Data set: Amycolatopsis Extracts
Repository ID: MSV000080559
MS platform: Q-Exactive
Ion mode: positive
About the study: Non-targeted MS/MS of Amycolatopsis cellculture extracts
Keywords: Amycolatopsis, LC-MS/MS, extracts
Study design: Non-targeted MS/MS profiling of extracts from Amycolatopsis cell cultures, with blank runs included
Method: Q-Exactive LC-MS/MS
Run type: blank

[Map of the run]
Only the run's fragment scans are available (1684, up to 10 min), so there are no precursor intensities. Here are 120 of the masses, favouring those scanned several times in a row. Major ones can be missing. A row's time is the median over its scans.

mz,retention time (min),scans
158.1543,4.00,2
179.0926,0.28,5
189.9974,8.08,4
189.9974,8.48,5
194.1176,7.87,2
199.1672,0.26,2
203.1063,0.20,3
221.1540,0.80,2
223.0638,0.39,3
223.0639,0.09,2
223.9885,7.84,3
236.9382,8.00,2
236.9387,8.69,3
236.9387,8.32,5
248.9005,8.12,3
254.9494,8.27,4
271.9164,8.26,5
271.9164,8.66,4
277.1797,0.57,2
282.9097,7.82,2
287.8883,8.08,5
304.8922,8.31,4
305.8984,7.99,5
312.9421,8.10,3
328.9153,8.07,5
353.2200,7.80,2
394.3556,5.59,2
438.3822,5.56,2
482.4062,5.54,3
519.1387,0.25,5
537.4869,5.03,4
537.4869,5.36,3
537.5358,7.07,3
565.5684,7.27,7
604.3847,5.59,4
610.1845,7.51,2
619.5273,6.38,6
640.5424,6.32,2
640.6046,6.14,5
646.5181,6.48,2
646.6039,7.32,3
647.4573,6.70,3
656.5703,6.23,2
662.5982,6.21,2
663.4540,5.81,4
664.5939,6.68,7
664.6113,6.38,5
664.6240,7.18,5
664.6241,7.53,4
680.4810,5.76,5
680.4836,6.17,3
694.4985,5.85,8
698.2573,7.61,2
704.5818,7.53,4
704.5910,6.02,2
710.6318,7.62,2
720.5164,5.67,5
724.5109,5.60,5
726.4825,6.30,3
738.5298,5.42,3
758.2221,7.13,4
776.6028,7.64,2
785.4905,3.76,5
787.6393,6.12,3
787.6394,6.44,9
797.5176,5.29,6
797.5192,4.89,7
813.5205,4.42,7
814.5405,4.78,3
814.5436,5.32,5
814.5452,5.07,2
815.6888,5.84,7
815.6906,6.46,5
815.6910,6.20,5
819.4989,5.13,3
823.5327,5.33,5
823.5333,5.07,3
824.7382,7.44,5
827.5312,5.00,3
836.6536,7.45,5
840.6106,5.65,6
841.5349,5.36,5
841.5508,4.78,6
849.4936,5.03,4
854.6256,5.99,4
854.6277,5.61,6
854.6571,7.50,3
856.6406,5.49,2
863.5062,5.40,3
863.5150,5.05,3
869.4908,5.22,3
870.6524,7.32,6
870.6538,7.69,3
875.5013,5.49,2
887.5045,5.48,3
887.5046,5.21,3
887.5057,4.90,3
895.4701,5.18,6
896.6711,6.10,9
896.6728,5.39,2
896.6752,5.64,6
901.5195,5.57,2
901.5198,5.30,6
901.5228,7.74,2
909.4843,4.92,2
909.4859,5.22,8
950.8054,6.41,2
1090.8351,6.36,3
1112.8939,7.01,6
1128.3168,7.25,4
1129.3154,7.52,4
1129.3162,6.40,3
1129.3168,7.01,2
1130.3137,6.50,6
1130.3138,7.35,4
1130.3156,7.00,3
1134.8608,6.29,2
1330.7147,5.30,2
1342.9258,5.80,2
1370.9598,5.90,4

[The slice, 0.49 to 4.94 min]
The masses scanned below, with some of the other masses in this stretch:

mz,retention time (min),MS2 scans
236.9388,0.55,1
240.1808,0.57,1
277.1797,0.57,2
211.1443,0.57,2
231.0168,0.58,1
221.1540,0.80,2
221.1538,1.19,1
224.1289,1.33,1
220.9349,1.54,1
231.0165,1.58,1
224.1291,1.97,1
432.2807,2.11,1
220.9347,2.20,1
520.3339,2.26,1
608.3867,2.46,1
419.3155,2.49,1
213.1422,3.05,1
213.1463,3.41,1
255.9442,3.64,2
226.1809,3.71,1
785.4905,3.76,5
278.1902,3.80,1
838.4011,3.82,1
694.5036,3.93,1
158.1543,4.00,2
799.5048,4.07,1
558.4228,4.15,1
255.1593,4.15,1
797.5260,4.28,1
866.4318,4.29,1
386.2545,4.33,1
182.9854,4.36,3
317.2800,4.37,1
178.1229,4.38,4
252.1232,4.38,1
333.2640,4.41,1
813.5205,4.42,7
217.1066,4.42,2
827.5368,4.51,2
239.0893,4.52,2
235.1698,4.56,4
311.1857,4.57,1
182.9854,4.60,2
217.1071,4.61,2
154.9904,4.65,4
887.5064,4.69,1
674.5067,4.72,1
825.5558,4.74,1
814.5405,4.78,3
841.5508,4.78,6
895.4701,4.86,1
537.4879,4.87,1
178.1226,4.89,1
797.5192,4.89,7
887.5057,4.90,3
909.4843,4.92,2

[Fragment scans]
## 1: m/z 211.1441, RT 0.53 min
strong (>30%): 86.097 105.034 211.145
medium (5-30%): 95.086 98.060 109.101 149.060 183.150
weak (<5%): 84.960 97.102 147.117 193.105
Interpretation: [M+H]+ of C11H18N2O2; a weak lead is Cyclo(proline-leucine), CC(C)CC1NC(=O)C2CCCN2C1=O or something close to it. (p = 0.69). Likely class: Carboxylic acids and derivatives.
Ranked candidates for C11H18N2O2 [M+H]+:
  Cyclo(proline-leucine), CC(C)CC1NC(=O)C2CCCN2C1=O, p=47%
  CC(C)CC1C(=O)NC2CCCN2C1=O, p=4%
  not listed, p=49%
Peak assignments:
  86.097 C5H12N+
  95.086 C7H11+
  97.102 C7H13+
  98.060 C5H8NO+
  105.034 C7H5O+
  109.101 C8H13+
  183.150 C10H19N2O+ (loss of CO)
  211.145 C11H19N2O2+ precursor

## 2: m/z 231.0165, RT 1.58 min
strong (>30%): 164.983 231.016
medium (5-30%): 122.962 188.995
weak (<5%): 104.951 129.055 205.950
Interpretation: Likely inorganic or metal-containing ion. (p = 0.80)

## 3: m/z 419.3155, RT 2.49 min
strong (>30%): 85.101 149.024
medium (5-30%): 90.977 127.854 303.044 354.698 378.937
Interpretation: Likely Diisononyl phthalate, CC(C)CCCCCCOC(=O)c1ccccc1C(=O)OCCCCCCC(C)C or a close isomer (C26H42O4, [M+H]+). (p = 0.85).
Ranked candidates for C26H42O4 [M+H]+:
  Diisononyl phthalate, CC(C)CCCCCCOC(=O)c1ccccc1C(=O)OCCCCCCC(C)C, p=45%
  Bis(3,5,5-trimethylhexyl) phthalate, CC(CCOC(=O)c1ccccc1C(=O)OCCC(C)CC(C)(C)C)CC(C)(C)C, p=4%
  not listed, p=51%
Peak assignments:
  85.101 C6H13+
  149.024 C8H5O3+

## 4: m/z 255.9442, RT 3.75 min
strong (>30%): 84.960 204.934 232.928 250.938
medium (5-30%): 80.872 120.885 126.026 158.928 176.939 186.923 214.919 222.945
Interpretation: Likely inorganic or metal-containing ion. (p = 0.80)

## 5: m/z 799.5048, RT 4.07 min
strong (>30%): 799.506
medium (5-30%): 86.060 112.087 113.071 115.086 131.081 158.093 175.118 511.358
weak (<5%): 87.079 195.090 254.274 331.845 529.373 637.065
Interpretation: Ion C36H67N10O10+, likely [M+H]+ of C36H66N10O10; structure open. (p = 0.84). Likely class: Carboxylic acids and derivatives.
Ranked candidates for C36H66N10O10 [M+H]+:
  CCCCCCCCCCCCC(=O)NC(CCCN(O)C=O)C(=O)NC(CCCNC(=N)N)C(=O)N(O)CCCC1NC(=O)C(CCCN(O)C=O)NC1=O (in silico), p=7%
  CC(C)CCCCCCCCCC(=O)NC(CCCN(O)C=O)C(=O)NC(CCCNC(=N)N)C(=O)N(O)CCCC1NC(=O)C(CCCN(O)C=O)NC1=O (in silico), p=5%
  CCC(C)CCCCCCCCC(=O)NC(CCCN(O)C=O)C(=O)NC(CCCNC(=N)N)C(=O)N(O)CCCC1NC(=O)C(CCCN(O)C=O)NC1=O (in silico), p=3%
  not listed, p=85%
Peak assignments:
  86.060 C4H8NO+
  112.087 C5H10N3+
  113.071 C5H9N2O+
  115.086 C5H11N2O+
  131.081 C5H11N2O2+
  158.093 C6H12N3O2+
  799.506 C36H67N10O10+ precursor

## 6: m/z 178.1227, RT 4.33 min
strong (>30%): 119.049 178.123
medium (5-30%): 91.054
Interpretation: Composition C11H16NO+; not identified further. (p = 1.00).
Peak assignments:
  91.054 C7H7+ (loss of C4H9NO)
  119.049 C8H7O+ (loss of C3H9N)
  178.123 C11H16NO+ precursor

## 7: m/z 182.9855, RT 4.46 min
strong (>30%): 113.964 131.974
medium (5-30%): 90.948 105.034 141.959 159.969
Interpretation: Likely inorganic or metal-containing ion. (p = 0.80)

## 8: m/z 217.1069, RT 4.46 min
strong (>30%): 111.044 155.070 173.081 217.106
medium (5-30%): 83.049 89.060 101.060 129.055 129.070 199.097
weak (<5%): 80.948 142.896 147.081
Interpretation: [M+H]+ of C10H16O5; a weak lead is Lactone G (AA-DEG), O=C1CCCCC(=O)OCCOCCO1 or something close to it. (p = 0.61).
Ranked candidates for C10H16O5 [M+H]+:
  Lactone G (AA-DEG), O=C1CCCCC(=O)OCCOCCO1, p=38%
  not listed, p=62%
Peak assignments:
  83.049 C5H7O+
  89.060 C4H9O2+
  101.060 C5H9O2+
  111.044 C6H7O2+
  129.055 C6H9O3+ (loss of C4H8O2)
  155.070 C8H11O3+ (loss of C2H6O2)
  173.081 C8H13O4+ (loss of C2H4O)
  199.097 C10H15O4+ (loss of H2O)
  217.106 C10H17O5+ precursor

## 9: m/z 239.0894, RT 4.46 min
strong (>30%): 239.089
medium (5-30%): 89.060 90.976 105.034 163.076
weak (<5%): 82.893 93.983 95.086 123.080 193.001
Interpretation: [M+Na]+ of C10H16O5; best candidate, uncertain: Lactone G (AA-DEG), O=C1CCCCC(=O)OCCOCCO1. This ion alone may not settle the call. (p = 0.58).
Peak assignments:
  89.060 C4H9O2+
  95.086 C7H11+
  105.034 C7H5O+
  123.080 C8H11O+
  163.076 C10H11O2+
  239.089 C10H16NaO5+ precursor

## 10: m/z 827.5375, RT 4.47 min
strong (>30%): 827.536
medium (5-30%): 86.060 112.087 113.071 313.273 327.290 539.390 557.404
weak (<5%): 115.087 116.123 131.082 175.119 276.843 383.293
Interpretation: Ion C38H71N10O10+, likely [M+H]+ of C38H70N10O10; structure open. This scan alone may not settle the call. (p = 0.84).
Peak assignments:
  86.060 C4H8NO+
  112.087 C5H10N3+
  113.071 C5H9N2O+
  115.087 C5H11N2O+
  131.082 C5H11N2O2+
  175.119 C6H15N4O2+
  827.536 C38H71N10O10+ precursor

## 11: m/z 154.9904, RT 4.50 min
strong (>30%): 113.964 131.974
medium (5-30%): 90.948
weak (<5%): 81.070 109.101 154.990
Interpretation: Likely inorganic or metal-containing ion. (p = 0.80)

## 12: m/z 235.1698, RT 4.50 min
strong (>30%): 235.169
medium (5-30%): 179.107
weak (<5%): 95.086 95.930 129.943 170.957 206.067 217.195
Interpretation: Tentative composition C15H23O2+. (p = 0.74).
Peak assignments:
  95.086 C7H11+
  179.107 C11H15O2+ (loss of C4H8)
  235.169 C15H23O2+ precursor

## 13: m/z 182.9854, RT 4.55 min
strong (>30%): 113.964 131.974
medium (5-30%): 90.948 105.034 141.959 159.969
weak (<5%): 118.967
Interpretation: Likely inorganic or metal-containing ion. (p = 0.80)

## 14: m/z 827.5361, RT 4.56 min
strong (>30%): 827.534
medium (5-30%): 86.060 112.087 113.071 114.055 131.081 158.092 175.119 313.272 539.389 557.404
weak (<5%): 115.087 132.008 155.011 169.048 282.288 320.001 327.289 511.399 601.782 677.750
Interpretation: Ion C38H71N10O10+, likely [M+H]+ of C38H70N10O10; structure open. (p = 0.87).
Peak assignments:
  86.060 C4H8NO+
  112.087 C5H10N3+
  113.071 C5H9N2O+
  114.055 C5H8NO2+
  115.087 C5H11N2O+
  131.081 C5H11N2O2+
  155.011 C5H3N2O4+
  158.092 C6H12N3O2+
  282.288 C17H36N3+
  827.534 C38H71N10O10+ precursor

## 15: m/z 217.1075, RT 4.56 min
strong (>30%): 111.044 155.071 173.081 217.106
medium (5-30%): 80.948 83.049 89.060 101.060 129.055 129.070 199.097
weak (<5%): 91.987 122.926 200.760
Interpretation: [M+H]+ of C10H16O5; a weak lead is Lactone G (AA-DEG), O=C1CCCCC(=O)OCCOCCO1 or something close to it. (p = 0.61).
Ranked candidates for C10H16O5 [M+H]+:
  Lactone G (AA-DEG), O=C1CCCCC(=O)OCCOCCO1, p=38%
  not listed, p=62%
Peak assignments:
  83.049 C5H7O+
  89.060 C4H9O2+
  101.060 C5H9O2+
  111.044 C6H7O2+
  129.055 C6H9O3+ (loss of C4H8O2)
  155.071 C8H11O3+ (loss of C2H6O2)
  173.081 C8H13O4+ (loss of C2H4O)
  199.097 C10H15O4+ (loss of H2O)
  217.106 C10H17O5+ precursor

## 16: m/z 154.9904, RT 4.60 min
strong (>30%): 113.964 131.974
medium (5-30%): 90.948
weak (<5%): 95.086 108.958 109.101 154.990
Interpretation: Likely inorganic or metal-containing ion. (p = 0.80)

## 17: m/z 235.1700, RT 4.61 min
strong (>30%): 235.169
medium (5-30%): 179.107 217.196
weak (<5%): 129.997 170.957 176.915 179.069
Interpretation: Tentative composition C15H23O2+. (p = 0.71).
Peak assignments:
  179.107 C11H15O2+ (loss of C4H8)
  235.169 C15H23O2+ precursor

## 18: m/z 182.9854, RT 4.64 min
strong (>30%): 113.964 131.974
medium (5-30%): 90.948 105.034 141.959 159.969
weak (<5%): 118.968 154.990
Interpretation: Likely inorganic or metal-containing ion. (p = 0.80)

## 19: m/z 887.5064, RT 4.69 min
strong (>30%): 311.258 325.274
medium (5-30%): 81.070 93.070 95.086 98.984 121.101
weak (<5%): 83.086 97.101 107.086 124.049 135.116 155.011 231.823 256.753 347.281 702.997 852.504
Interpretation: Tentative composition C42H81O15P2+. (p = 0.58).
Ranked candidates for C42H80O15P2 [M+H]+:
  CCCCCCC=CCCCCCCCC(=O)OCC(O)COP(=O)(O)OCC(O)COP(=O)(O)OCC(O)COC(=O)CCCCCCCC=CCCCCCCC (in silico), p=11%
  not listed, p=89%
Peak assignments:
  81.070 C6H9+
  83.086 C6H11+
  93.070 C7H9+
  95.086 C7H11+
  97.101 C7H13+
  98.984 H4O4P+
  121.101 C9H13+
  135.116 C10H15+
  155.011 C3H8O5P+
  311.258 C19H35O3+
  325.274 C20H37O3+

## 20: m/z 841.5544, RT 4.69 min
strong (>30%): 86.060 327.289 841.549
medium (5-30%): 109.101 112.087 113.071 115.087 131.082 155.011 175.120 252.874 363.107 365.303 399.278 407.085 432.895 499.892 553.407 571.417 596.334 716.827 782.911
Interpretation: Ion C39H73N10O10+, likely [M+H]+ of C39H72N10O10; structure open. (p = 0.81). Likely class: Carboxylic acids and derivatives. This scan alone may not settle the call.
Peak assignments:
  86.060 C4H8NO+
  109.101 C8H13+
  112.087 C5H10N3+
  113.071 C5H9N2O+
  115.087 C5H11N2O+
  131.082 C5H11N2O2+
  155.011 C5H3N2O4+
  175.120 C6H15N4O2+
  841.549 C39H73N10O10+ precursor

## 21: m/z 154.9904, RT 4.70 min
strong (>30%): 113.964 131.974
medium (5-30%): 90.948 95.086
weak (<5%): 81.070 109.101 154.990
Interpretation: Likely iron adduct ion: FeC4H7N2O+. (p = 0.92)

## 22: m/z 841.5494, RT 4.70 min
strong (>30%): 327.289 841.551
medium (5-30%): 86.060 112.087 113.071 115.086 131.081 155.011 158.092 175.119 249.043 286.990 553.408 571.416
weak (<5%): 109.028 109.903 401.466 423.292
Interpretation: Ion C39H73N10O10+, likely [M+H]+ of C39H72N10O10; structure open. (p = 0.80). Likely class: Carboxylic acids and derivatives. This scan alone may not settle the call.
Peak assignments:
  86.060 C4H8NO+
  109.028 C6H5O2+
  112.087 C5H10N3+
  113.071 C5H9N2O+
  115.086 C5H11N2O+
  131.081 C5H11N2O2+
  155.011 C5H3N2O4+
  158.092 C6H12N3O2+
  175.119 C6H15N4O2+
  841.551 C39H73N10O10+ precursor

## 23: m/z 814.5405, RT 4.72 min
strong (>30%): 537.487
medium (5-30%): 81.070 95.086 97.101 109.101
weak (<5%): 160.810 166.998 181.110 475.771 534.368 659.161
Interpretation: Ion C40H81NO13P+, likely [M+NH4]+ of C40H77O13P; structure open. (p = 0.84). Likely class: Glycerophospholipids.
Peak assignments:
  81.070 C6H9+
  95.086 C7H11+
  97.101 C7H13+
  109.101 C8H13+
  534.368 C27H52NO9+

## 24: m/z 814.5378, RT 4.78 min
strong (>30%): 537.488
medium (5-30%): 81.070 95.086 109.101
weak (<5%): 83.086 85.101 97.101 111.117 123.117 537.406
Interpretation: Ion C40H81NO13P+, likely [M+NH4]+ of C40H77O13P; structure open. (p = 0.86). Likely class: Glycerophospholipids.
Peak assignments:
  81.070 C6H9+
  83.086 C6H11+
  85.101 C6H13+
  95.086 C7H11+
  97.101 C7H13+
  109.101 C8H13+
  537.488 C34H65O4+

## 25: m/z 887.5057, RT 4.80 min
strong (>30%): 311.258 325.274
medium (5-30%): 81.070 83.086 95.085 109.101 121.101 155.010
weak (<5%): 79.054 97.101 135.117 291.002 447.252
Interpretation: Tentative composition C42H81O15P2+. (p = 0.58).
Ranked candidates for C42H80O15P2 [M+H]+:
  CCCCCCC=CCCCCCCCC(=O)OCC(O)COP(=O)(O)OCC(O)COP(=O)(O)OCC(O)COC(=O)CCCCCCCC=CCCCCCCC (in silico), p=11%
  not listed, p=89%
Peak assignments:
  81.070 C6H9+
  83.086 C6H11+
  95.085 C7H11+
  109.101 C8H13+
  121.101 C9H13+
  155.010 C3H8O5P+
  311.258 C19H35O3+
  325.274 C20H37O3+

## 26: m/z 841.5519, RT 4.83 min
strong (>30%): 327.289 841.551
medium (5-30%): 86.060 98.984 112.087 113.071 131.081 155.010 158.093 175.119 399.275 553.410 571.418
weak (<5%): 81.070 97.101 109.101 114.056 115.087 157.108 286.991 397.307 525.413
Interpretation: Ion C39H73N10O10+, likely [M+H]+ of C39H72N10O10; structure open. This scan alone may not settle the call. (p = 0.80).
Peak assignments:
  86.060 C4H8NO+
  112.087 C5H10N3+
  113.071 C5H9N2O+
  131.081 C5H11N2O2+
  155.010 C5H3N2O4+
  158.093 C6H12N3O2+
  175.119 C6H15N4O2+
  841.551 C39H73N10O10+ precursor

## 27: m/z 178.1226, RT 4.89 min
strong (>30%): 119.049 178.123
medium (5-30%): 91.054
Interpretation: Composition C11H16NO+; not identified further. (p = 1.00).
Peak assignments:
  91.054 C7H7+ (loss of C4H9NO)
  119.049 C8H7O+ (loss of C3H9N)
  178.123 C11H16NO+ precursor

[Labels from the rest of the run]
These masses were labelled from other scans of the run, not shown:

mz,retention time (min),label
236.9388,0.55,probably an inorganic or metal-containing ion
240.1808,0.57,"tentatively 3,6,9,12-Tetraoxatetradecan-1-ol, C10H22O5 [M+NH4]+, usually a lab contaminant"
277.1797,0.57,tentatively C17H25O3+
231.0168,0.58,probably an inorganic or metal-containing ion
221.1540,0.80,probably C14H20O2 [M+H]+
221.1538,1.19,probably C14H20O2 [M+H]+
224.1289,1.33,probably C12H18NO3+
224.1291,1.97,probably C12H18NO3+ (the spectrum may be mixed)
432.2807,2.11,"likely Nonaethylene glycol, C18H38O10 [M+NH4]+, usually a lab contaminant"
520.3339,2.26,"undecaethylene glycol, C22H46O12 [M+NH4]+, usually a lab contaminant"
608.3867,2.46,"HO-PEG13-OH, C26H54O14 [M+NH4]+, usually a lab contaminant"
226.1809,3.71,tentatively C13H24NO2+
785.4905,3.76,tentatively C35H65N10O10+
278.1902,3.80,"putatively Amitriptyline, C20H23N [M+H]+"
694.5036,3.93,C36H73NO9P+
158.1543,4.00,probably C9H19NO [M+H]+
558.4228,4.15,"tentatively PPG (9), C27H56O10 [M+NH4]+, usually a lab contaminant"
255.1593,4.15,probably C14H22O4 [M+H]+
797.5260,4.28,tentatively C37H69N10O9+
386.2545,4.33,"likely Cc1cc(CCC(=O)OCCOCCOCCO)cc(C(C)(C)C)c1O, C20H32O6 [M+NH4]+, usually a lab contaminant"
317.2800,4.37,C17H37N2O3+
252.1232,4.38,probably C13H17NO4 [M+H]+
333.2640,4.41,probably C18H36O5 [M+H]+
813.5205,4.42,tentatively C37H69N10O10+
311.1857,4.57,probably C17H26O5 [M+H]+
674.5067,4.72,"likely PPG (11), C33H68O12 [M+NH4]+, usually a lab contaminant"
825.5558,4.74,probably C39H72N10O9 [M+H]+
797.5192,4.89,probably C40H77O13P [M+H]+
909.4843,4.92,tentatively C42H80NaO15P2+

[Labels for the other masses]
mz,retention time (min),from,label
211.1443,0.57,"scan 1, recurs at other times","tentatively Cyclo(proline-leucine) or an isomer, C11H18N2O2 [M+H]+ (perhaps background, or a peak's tail)"
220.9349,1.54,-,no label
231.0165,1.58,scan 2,probably an inorganic or metal-containing ion
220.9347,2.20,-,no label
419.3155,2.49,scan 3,"likely Diisononyl phthalate or an isomer, C26H42O4 [M+H]+, usually a lab contaminant"
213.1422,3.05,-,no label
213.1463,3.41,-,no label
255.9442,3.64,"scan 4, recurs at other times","probably an inorganic or metal-containing ion (perhaps background, or a peak's tail)"
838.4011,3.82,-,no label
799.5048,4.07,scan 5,probably C36H66N10O10 [M+H]+
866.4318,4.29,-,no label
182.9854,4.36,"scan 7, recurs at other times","probably an inorganic or metal-containing ion (perhaps background, or a peak's tail)"
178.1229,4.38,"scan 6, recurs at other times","C11H16NO+ (perhaps background, or a peak's tail)"
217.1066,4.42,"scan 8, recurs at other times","tentatively Lactone G (AA-DEG) or an isomer, C10H16O5 [M+H]+, usually a lab contaminant (perhaps background, or a peak's tail)"
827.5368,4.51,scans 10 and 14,probably C38H70N10O10 [M+H]+
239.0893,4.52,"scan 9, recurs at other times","tentatively Lactone G (AA-DEG), C10H16O5 [M+Na]+, usually a lab contaminant (perhaps background, or a peak's tail)"
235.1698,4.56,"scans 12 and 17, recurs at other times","tentatively C15H23O2+ (perhaps background, or a peak's tail)"
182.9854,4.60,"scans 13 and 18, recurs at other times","probably an inorganic or metal-containing ion (perhaps background, or a peak's tail)"
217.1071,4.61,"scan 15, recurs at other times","tentatively Lactone G (AA-DEG) or an isomer, C10H16O5 [M+H]+, usually a lab contaminant (perhaps background, or a peak's tail)"
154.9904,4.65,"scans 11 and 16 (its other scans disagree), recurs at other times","probably an inorganic or metal-containing ion (perhaps background, or a peak's tail)"
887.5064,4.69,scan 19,tentatively C42H81O15P2+
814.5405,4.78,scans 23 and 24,probably C40H77O13P [M+NH4]+
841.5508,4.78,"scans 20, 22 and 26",probably C39H72N10O10 [M+H]+
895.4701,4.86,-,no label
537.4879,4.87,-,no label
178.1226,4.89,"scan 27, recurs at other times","C11H16NO+ (perhaps background, or a peak's tail)"
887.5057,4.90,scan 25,tentatively C42H81O15P2+